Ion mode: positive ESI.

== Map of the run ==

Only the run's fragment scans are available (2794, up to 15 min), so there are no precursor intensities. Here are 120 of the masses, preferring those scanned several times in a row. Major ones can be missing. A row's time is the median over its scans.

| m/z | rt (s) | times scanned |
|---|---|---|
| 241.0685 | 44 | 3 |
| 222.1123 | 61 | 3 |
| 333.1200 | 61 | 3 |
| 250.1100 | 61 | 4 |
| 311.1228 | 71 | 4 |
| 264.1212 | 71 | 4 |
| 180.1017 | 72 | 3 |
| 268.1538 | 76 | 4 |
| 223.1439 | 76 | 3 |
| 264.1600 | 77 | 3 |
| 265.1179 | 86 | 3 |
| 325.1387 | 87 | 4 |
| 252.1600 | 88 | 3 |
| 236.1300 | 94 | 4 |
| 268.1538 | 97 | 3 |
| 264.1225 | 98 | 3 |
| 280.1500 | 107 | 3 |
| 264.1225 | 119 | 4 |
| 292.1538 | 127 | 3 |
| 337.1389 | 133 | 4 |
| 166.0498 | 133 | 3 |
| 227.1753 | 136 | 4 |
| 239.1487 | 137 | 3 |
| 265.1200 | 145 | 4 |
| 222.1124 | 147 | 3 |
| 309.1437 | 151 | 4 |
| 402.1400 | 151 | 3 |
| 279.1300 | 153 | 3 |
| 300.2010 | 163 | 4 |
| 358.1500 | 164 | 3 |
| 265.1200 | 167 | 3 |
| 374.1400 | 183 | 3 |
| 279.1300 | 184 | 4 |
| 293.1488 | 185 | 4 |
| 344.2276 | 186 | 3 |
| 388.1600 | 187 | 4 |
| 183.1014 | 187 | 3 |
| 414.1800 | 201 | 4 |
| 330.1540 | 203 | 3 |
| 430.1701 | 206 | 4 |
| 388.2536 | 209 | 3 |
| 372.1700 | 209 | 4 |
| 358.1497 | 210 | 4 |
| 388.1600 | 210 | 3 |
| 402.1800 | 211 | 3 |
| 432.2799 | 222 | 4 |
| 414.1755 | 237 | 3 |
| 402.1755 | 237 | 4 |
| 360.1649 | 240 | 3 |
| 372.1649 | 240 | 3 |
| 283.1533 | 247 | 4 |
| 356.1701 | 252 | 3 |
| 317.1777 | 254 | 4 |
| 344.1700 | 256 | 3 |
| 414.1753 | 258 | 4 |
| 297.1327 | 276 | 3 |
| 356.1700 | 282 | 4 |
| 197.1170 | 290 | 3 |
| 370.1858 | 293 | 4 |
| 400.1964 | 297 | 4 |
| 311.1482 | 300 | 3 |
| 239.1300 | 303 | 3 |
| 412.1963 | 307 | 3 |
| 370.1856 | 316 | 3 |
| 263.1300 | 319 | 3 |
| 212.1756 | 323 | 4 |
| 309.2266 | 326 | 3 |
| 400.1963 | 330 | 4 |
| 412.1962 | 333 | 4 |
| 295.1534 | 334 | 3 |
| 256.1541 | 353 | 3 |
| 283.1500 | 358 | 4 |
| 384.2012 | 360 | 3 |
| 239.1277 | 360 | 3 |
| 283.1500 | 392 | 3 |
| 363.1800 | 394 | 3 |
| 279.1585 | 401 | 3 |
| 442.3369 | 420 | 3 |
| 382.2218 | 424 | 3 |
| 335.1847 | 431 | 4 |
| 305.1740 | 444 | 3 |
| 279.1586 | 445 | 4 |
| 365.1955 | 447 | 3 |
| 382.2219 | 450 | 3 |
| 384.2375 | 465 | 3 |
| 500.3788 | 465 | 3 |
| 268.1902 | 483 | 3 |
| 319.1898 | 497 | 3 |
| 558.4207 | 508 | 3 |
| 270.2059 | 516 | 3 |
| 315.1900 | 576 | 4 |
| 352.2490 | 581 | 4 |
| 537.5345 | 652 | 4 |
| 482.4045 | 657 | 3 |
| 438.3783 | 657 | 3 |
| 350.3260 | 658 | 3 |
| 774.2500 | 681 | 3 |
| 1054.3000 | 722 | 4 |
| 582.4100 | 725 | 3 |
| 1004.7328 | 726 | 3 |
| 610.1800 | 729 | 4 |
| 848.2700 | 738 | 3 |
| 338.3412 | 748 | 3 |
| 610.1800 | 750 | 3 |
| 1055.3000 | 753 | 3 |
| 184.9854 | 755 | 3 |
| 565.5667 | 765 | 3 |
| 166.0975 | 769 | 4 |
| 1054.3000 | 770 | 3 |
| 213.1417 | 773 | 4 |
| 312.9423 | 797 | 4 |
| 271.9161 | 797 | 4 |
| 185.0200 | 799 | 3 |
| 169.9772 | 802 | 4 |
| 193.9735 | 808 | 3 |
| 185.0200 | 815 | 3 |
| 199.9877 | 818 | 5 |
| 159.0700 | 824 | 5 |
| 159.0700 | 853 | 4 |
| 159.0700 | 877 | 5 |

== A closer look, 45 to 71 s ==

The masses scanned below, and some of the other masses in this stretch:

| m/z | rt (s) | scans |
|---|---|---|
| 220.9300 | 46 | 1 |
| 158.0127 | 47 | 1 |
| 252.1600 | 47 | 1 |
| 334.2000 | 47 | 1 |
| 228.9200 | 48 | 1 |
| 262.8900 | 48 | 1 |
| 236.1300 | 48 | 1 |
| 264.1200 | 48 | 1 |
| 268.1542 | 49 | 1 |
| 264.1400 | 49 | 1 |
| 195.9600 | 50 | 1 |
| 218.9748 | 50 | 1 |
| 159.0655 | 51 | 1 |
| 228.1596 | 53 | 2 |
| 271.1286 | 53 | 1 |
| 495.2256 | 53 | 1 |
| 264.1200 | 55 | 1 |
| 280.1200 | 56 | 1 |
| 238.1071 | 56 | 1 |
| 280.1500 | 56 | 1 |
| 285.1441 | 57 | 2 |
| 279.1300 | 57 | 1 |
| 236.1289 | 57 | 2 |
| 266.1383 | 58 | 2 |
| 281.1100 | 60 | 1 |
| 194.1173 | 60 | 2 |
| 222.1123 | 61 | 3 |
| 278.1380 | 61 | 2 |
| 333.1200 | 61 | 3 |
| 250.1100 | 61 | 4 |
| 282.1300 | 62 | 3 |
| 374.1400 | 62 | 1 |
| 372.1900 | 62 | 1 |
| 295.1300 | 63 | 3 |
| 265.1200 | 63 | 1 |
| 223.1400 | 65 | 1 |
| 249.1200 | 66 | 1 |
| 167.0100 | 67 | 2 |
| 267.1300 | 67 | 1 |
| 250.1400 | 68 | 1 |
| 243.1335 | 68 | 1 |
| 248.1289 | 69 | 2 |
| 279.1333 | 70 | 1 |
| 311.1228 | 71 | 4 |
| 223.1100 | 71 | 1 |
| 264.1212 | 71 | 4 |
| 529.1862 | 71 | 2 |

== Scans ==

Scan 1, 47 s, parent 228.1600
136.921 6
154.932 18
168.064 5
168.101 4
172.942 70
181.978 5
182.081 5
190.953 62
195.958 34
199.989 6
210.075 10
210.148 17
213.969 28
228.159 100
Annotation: Best ion formula, uncertain: C12H22NO3+. A better scan would help confirm this. Some main peaks are unassigned, so the spectrum may be mixed.

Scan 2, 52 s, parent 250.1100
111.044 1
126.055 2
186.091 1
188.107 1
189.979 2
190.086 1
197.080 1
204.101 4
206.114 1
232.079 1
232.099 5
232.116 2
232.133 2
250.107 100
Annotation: Best ion formula, uncertain: C13H16NO4+. Estimated probability 0.74.
Peak assignments:
  250.107 = C13H16NO4+ (precursor)
  204.101 = C12H14NO2+ (CH2O2 lost)
  197.080 = C10H13O4+ (C3H3N lost)
  190.086 = C11H12NO2+ (C2H4O2 lost)
  188.107 = C12H14NO+ (CH2O3 lost)
  186.091 = C12H12NO+ (CH2O2 + H2O lost)
  126.055 = C6H8NO2+
  111.044 = C6H7O2+

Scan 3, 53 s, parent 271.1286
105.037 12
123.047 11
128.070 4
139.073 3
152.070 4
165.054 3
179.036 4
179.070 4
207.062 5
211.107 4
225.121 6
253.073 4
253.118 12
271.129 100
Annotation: Best ion formula, uncertain: C12H19N2O5+. This spectrum alone may not be enough to confirm it. Estimated probability 0.75.
Structure candidates for C12H18N2O5 [M+H]+, most likely first:
  OCC(O)C=Cc1cnc(CC(O)C(O)CO)cn1, p=0.20
  something else, p=0.80
Peak assignments:
  271.129 = C12H19N2O5+ (precursor)
  253.118 = C12H17N2O4+ (H2O lost)
  211.107 = C10H15N2O3+ (C2H4O2 lost)
  179.070 = C10H11O3+ (C2H8N2O2 lost)
  165.054 = C9H9O3+
  152.070 = C8H10NO2+
  128.070 = C6H10NO2+

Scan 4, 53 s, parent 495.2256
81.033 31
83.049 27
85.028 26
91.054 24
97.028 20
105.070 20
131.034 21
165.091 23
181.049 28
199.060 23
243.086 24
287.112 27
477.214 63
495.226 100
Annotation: Formula candidates: C22H39O10S+ 0.88. Under C22H39O10S+: fragment formulas: 477.214 C22H37O9S+, 287.112 C13H19O7+, 243.086 C11H15O6+, 199.060 C9H11O5+, 181.049 C9H9O4+, 165.091 C10H13O2+, 131.034 C5H7O4+, 105.070 C8H9+, 97.028 C5H5O2+, 91.054 C7H7+, 85.028 C4H5O2+, 83.049 C5H7O+, 81.033 C5H5O+. Precursor loses H2O to 477.214.

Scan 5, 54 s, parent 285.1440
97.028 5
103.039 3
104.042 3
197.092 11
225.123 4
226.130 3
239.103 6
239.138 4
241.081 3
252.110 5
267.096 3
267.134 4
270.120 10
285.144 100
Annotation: Likely Palythene, CC=CNC1=C(OC)C(=NCC(=O)O)CC(O)(CO)C1 (C13H20N2O5, [M+H]+). Estimated probability 0.71. Likely class: Carboxylic acids and derivatives.
Structure candidates for C13H20N2O5 [M+H]+, most likely first:
  Palythene, CC=CNC1=C(OC)C(=NCC(=O)O)CC(O)(CO)C1, p=0.71
  something else, p=0.29
Peak assignments:
  285.144 = C13H21N2O5+ (precursor)
  270.120 = C12H18N2O5+•
  267.134 = C13H19N2O4+ (H2O lost)
  252.110 = C12H16N2O4+•
  241.081 = C10H13N2O5+ (C3H8 lost)
  239.138 = C12H19N2O3+ (CH2O2 lost)
  239.103 = C11H15N2O4+ (C2H6O lost)
  225.123 = C11H17N2O3+ (*N=C1CC(O)(CO)CC(NC=CC)=C1OC)
  197.092 = C9H13N2O3+ (C4H8O2 lost)
  103.039 = C4H7O3+
  97.028 = C5H5O2+

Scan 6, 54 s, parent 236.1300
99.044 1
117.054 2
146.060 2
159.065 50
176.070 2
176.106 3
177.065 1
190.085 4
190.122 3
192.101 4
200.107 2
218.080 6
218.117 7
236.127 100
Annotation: Likely formula C13H17NO3 ([M+H]+, ion C13H18NO3+).

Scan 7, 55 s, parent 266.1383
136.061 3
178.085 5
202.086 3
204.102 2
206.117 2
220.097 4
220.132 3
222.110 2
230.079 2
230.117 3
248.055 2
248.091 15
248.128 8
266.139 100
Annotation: Composition C14H20NO4+; not identified further. Estimated probability 0.99.
Peak assignments:
  266.139 = C14H20NO4+ (precursor)
  248.128 = C14H18NO3+ (H2O lost)
  230.117 = C14H16NO2+ (2 H2O lost)
  220.132 = C13H18NO2+ (CH2O2 lost)
  220.097 = C12H14NO3+ (C2H6O lost)
  206.117 = C12H16NO2+ (C2H4O2 lost)
  204.102 = C12H14NO2+ (C2H6O2 lost)
  202.086 = C12H12NO2+
  178.085 = C10H12NO2+ (C4H8O2 lost)

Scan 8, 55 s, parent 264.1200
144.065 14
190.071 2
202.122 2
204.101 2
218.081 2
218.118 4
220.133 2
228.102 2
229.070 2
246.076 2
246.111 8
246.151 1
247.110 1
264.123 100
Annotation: Formula candidates: C12H19NNaO4+ 0.09. Fragments with one fitting formula: 144.065 C6H10NO3+.

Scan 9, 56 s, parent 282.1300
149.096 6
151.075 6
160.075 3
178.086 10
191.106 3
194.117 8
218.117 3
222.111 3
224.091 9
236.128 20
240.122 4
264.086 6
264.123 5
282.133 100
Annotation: No confident match or formula.

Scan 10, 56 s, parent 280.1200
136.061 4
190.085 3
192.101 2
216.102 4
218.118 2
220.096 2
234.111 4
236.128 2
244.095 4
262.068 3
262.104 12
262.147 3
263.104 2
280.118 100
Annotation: Best ion formula, uncertain: C14H18NO5+. Estimated probability 0.72.
Peak assignments:
  280.118 = C14H18NO5+ (precursor)
  236.128 = C13H18NO3+ (CO2 lost)
  234.111 = C13H16NO3+ (CH2O2 lost)
  220.096 = C12H14NO3+ (C2H4O2 lost)
  218.118 = C13H16NO2+ (CH2O3 lost)
  216.102 = C13H14NO2+ (CH2O2 + H2O lost)
  192.101 = C11H14NO2+ (C3H4O3 lost)
  190.085 = C11H12NO2+ (C3H6O3 lost)

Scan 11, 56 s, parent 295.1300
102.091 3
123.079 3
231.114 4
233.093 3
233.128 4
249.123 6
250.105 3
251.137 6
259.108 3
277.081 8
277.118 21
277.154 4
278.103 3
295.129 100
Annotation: Precursor loses NH3 to 278.103, 2 H2O to 259.108, CH2O2 + H2O to 231.114. Fragments with one fitting formula: 102.091 C5H12NO+.

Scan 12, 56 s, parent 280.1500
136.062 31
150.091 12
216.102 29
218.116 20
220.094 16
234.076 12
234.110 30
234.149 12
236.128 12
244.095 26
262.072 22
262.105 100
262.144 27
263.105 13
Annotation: Fragments with one fitting formula: 136.062 C5H6N5+. Commonly read as 136.062 (protonated adenine), though other structures fit.

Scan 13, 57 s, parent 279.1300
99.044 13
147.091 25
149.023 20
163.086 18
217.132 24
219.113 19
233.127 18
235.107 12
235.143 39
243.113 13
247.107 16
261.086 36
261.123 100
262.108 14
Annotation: Fragments with one fitting formula: 99.044 C5H7O2+.

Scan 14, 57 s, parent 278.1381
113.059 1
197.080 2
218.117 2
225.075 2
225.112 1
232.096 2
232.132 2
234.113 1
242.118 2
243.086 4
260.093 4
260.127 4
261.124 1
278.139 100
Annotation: Composition C15H20NO4+; not identified further. Estimated probability 1.00.
Peak assignments:
  278.139 = C15H20NO4+ (precursor)
  234.113 = C13H16NO3+ (C2H4O lost)
  232.096 = C13H14NO3+ (C2H6O lost)
  225.112 = C12H17O4+ (C3H3N lost)
  218.117 = C13H16NO2+ (C2H4O2 lost)
  197.080 = C10H13O4+ (C5H7N lost)
  113.059 = C6H9O2+

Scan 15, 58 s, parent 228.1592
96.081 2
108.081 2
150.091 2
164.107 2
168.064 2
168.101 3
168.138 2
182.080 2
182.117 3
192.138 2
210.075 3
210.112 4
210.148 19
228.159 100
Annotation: Composition C12H22NO3+; not identified further. Estimated probability 0.98.
Peak assignments:
  228.159 = C12H22NO3+ (precursor)
  210.148 = C12H20NO2+ (H2O lost)
  192.138 = C12H18NO+ (2 H2O lost)
  182.117 = C10H16NO2+ (C2H6O lost)
  168.138 = C10H18NO+ (C2H4O2 lost)
  168.101 = C9H14NO2+ (C3H8O lost)
  164.107 = C10H14NO+
  150.091 = C9H12NO+
  108.081 = C7H10N+
  96.081 = C6H10N+

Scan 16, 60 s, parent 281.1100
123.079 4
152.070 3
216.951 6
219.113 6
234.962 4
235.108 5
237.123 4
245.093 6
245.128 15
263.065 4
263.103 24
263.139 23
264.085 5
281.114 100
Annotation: Best ion formula, uncertain: C13H17N2O5+.

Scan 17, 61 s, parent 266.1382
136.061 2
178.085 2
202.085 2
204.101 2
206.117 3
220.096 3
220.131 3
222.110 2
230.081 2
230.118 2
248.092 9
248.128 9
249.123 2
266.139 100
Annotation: Composition C14H20NO4+; not identified further. Estimated probability 0.99.
Peak assignments:
  266.139 = C14H20NO4+ (precursor)
  248.128 = C14H18NO3+ (H2O lost)
  230.118 = C14H16NO2+ (2 H2O lost)
  220.096 = C12H14NO3+ (C2H6O lost)
  206.117 = C12H16NO2+ (C2H4O2 lost)
  204.101 = C12H14NO2+ (C2H6O2 lost)
  202.085 = C12H12NO2+
  178.085 = C10H12NO2+ (C4H8O2 lost)

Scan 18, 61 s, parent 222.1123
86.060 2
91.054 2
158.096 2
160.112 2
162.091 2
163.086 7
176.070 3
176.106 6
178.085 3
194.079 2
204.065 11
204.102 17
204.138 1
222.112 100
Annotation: Composition C12H16NO3+; not identified further. Estimated probability 0.98.
Peak assignments:
  222.112 = C12H16NO3+ (precursor)
  204.102 = C12H14NO2+ (H2O lost)
  178.085 = C10H12NO2+ (C2H4O lost)
  176.106 = C11H14NO+ (CH2O2 lost)
  176.070 = C10H10NO2+ (C2H6O lost)
  162.091 = C10H12NO+ (C2H4O2 lost)
  160.112 = C11H14N+ (CH2O3 lost)
  158.096 = C11H12N+ (CH2O2 + H2O lost)
  91.054 = C7H7+
  86.060 = C4H8NO+

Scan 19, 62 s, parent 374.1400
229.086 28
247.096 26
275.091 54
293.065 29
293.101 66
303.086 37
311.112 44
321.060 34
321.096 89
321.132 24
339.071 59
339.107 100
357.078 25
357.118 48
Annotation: Unassigned.

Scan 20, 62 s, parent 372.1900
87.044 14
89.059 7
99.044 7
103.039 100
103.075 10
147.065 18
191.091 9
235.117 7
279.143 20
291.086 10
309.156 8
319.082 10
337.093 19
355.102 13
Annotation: Fragments with one fitting formula: 147.065 C6H11O4+, 103.075 C5H11O2+, 103.039 C4H7O3+, 99.044 C5H7O2+, 89.059 C4H9O2+, 87.044 C4H7O2+.

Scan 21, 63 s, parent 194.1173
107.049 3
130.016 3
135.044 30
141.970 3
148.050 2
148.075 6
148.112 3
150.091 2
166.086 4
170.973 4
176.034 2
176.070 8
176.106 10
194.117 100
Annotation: Likely formula C11H15NO2 ([M+H]+, ion C11H16NO2+). Estimated probability 0.82.
Structure candidates for C11H15NO2 [M+H]+, most likely first:
  2-phenyl-2-(propylamino)acetic acid, CCCNC(C(=O)O)c1ccccc1, p=0.13
  2-phenyl-2-(trimethylazaniumyl)acetate, C[N+](C)(C)C(C(=O)[O-])c1ccccc1, p=0.07
  something else, p=0.80
Peak assignments:
  194.117 = C11H16NO2+ (precursor)
  176.106 = C11H14NO+ (H2O lost)
  166.086 = C9H12NO2+ (C2H4 lost)
  150.091 = C9H12NO+ (C2H4O lost)
  148.112 = C10H14N+ (CH2O2 lost)
  148.075 = C9H10NO+ (C2H6O lost)
  135.044 = C8H7O2+ (C3H9N lost)
  107.049 = C7H7O+ (C4H9NO lost)

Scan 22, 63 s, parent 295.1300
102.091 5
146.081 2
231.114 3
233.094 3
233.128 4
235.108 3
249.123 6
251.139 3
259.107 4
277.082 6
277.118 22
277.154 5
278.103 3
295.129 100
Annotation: Precursor loses NH3 to 278.103, C2H4O2 to 235.108, CH2O2 + H2O to 231.114. Fragments with one fitting formula: 146.081 C6H12NO3+, 102.091 C5H12NO+.

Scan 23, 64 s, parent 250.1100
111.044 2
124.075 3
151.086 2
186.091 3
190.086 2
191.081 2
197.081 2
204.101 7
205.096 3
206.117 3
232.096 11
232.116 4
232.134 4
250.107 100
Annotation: Probably not a sample metabolite as such: calcium adduct ion, CaC10H18N4O+. Estimated probability 0.53.

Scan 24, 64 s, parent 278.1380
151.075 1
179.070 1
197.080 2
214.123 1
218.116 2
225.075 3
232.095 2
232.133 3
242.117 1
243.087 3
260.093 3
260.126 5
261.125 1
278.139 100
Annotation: Composition C15H20NO4+; not identified further. Estimated probability 1.00.
Peak assignments:
  278.139 = C15H20NO4+ (precursor)
  242.117 = C15H16NO2+ (2 H2O lost)
  232.133 = C14H18NO2+ (CH2O2 lost)
  218.116 = C13H16NO2+ (C2H4O2 lost)
  214.123 = C14H16NO+ (CH2O2 + H2O lost)
  197.080 = C10H13O4+ (C5H7N lost)
  179.070 = C10H11O3+ (C5H9NO lost)
  151.075 = C9H11O2+

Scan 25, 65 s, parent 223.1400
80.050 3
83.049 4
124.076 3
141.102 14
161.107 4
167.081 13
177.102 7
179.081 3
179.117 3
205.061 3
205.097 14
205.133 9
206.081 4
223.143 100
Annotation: Fragments with one fitting formula: 141.102 C7H13N2O+, 83.049 C5H7O+.

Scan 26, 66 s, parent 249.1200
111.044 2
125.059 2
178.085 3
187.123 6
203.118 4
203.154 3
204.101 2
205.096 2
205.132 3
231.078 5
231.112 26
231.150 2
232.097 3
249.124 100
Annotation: Fragments with one fitting formula: 125.059 C7H9O2+, 111.044 C6H7O2+.

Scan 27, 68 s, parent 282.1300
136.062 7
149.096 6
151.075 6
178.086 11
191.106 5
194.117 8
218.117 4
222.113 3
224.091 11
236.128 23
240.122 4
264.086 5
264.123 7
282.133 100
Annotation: Fragments with one fitting formula: 136.062 C5H6N5+. Commonly read as 136.062 (protonated adenine), though other structures fit.

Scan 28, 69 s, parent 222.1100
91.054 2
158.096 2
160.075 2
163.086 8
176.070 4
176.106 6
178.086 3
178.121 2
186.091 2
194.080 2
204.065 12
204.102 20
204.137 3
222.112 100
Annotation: Likely formula C12H15NO3 ([M+H]+, ion C12H16NO3+). Estimated probability 0.73.
Peak assignments:
  222.112 = C12H16NO3+ (precursor)
  204.102 = C12H14NO2+ (H2O lost)
  186.091 = C12H12NO+ (2 H2O lost)
  178.086 = C10H12NO2+ (C2H4O lost)
  176.106 = C11H14NO+ (CH2O2 lost)
  176.070 = C10H10NO2+ (C2H6O lost)
  160.075 = C10H10NO+ (C2H6O2 lost)
  158.096 = C11H12N+ (CH2O2 + H2O lost)
  91.054 = C7H7+

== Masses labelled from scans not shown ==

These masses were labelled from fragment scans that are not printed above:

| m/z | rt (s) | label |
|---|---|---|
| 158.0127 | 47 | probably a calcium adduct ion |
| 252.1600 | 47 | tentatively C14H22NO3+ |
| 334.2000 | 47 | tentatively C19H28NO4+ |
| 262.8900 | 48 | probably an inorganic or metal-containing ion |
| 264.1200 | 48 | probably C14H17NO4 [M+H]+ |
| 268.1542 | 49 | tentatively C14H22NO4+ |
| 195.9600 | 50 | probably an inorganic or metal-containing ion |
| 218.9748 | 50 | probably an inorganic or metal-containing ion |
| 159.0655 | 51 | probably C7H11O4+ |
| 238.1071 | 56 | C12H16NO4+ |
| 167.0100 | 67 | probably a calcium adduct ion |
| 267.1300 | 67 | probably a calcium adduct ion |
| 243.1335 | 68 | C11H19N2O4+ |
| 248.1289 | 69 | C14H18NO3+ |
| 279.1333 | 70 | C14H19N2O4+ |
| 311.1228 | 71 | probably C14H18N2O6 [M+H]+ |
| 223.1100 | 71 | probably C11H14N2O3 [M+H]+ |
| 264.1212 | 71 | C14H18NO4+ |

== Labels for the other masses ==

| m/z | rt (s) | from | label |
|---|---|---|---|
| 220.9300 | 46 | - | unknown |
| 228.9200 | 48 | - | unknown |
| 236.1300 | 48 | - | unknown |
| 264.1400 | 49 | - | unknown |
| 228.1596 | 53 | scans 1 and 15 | tentatively C12H22NO3+ (the spectrum may be mixed) |
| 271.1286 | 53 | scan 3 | tentatively C12H19N2O5+ |
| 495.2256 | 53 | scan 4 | unknown |
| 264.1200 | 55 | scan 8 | unknown |
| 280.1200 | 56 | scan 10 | tentatively C14H18NO5+ |
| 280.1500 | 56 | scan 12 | unknown |
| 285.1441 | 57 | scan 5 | likely Palythene, C13H20N2O5 [M+H]+ |
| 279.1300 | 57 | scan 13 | unknown |
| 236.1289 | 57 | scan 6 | probably C13H17NO3 [M+H]+ |
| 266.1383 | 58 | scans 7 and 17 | C14H20NO4+ |
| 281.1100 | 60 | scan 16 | tentatively C13H17N2O5+ |
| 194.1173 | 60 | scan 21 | probably C11H15NO2 [M+H]+ |
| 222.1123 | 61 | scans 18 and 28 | probably C12H15NO3 [M+H]+ |
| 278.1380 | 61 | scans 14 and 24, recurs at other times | C15H20NO4+ (perhaps background, or a peak's tail) |
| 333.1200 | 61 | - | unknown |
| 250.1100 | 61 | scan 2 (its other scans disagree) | tentatively C13H16NO4+ |
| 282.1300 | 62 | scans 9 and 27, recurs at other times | unknown (perhaps background, or a peak's tail) |
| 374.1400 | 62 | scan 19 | unknown |
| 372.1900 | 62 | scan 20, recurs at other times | unknown (perhaps background, or a peak's tail) |
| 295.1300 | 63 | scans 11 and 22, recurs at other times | unknown (perhaps background, or a peak's tail) |
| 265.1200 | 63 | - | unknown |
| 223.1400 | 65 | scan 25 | unknown |
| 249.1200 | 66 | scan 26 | unknown |
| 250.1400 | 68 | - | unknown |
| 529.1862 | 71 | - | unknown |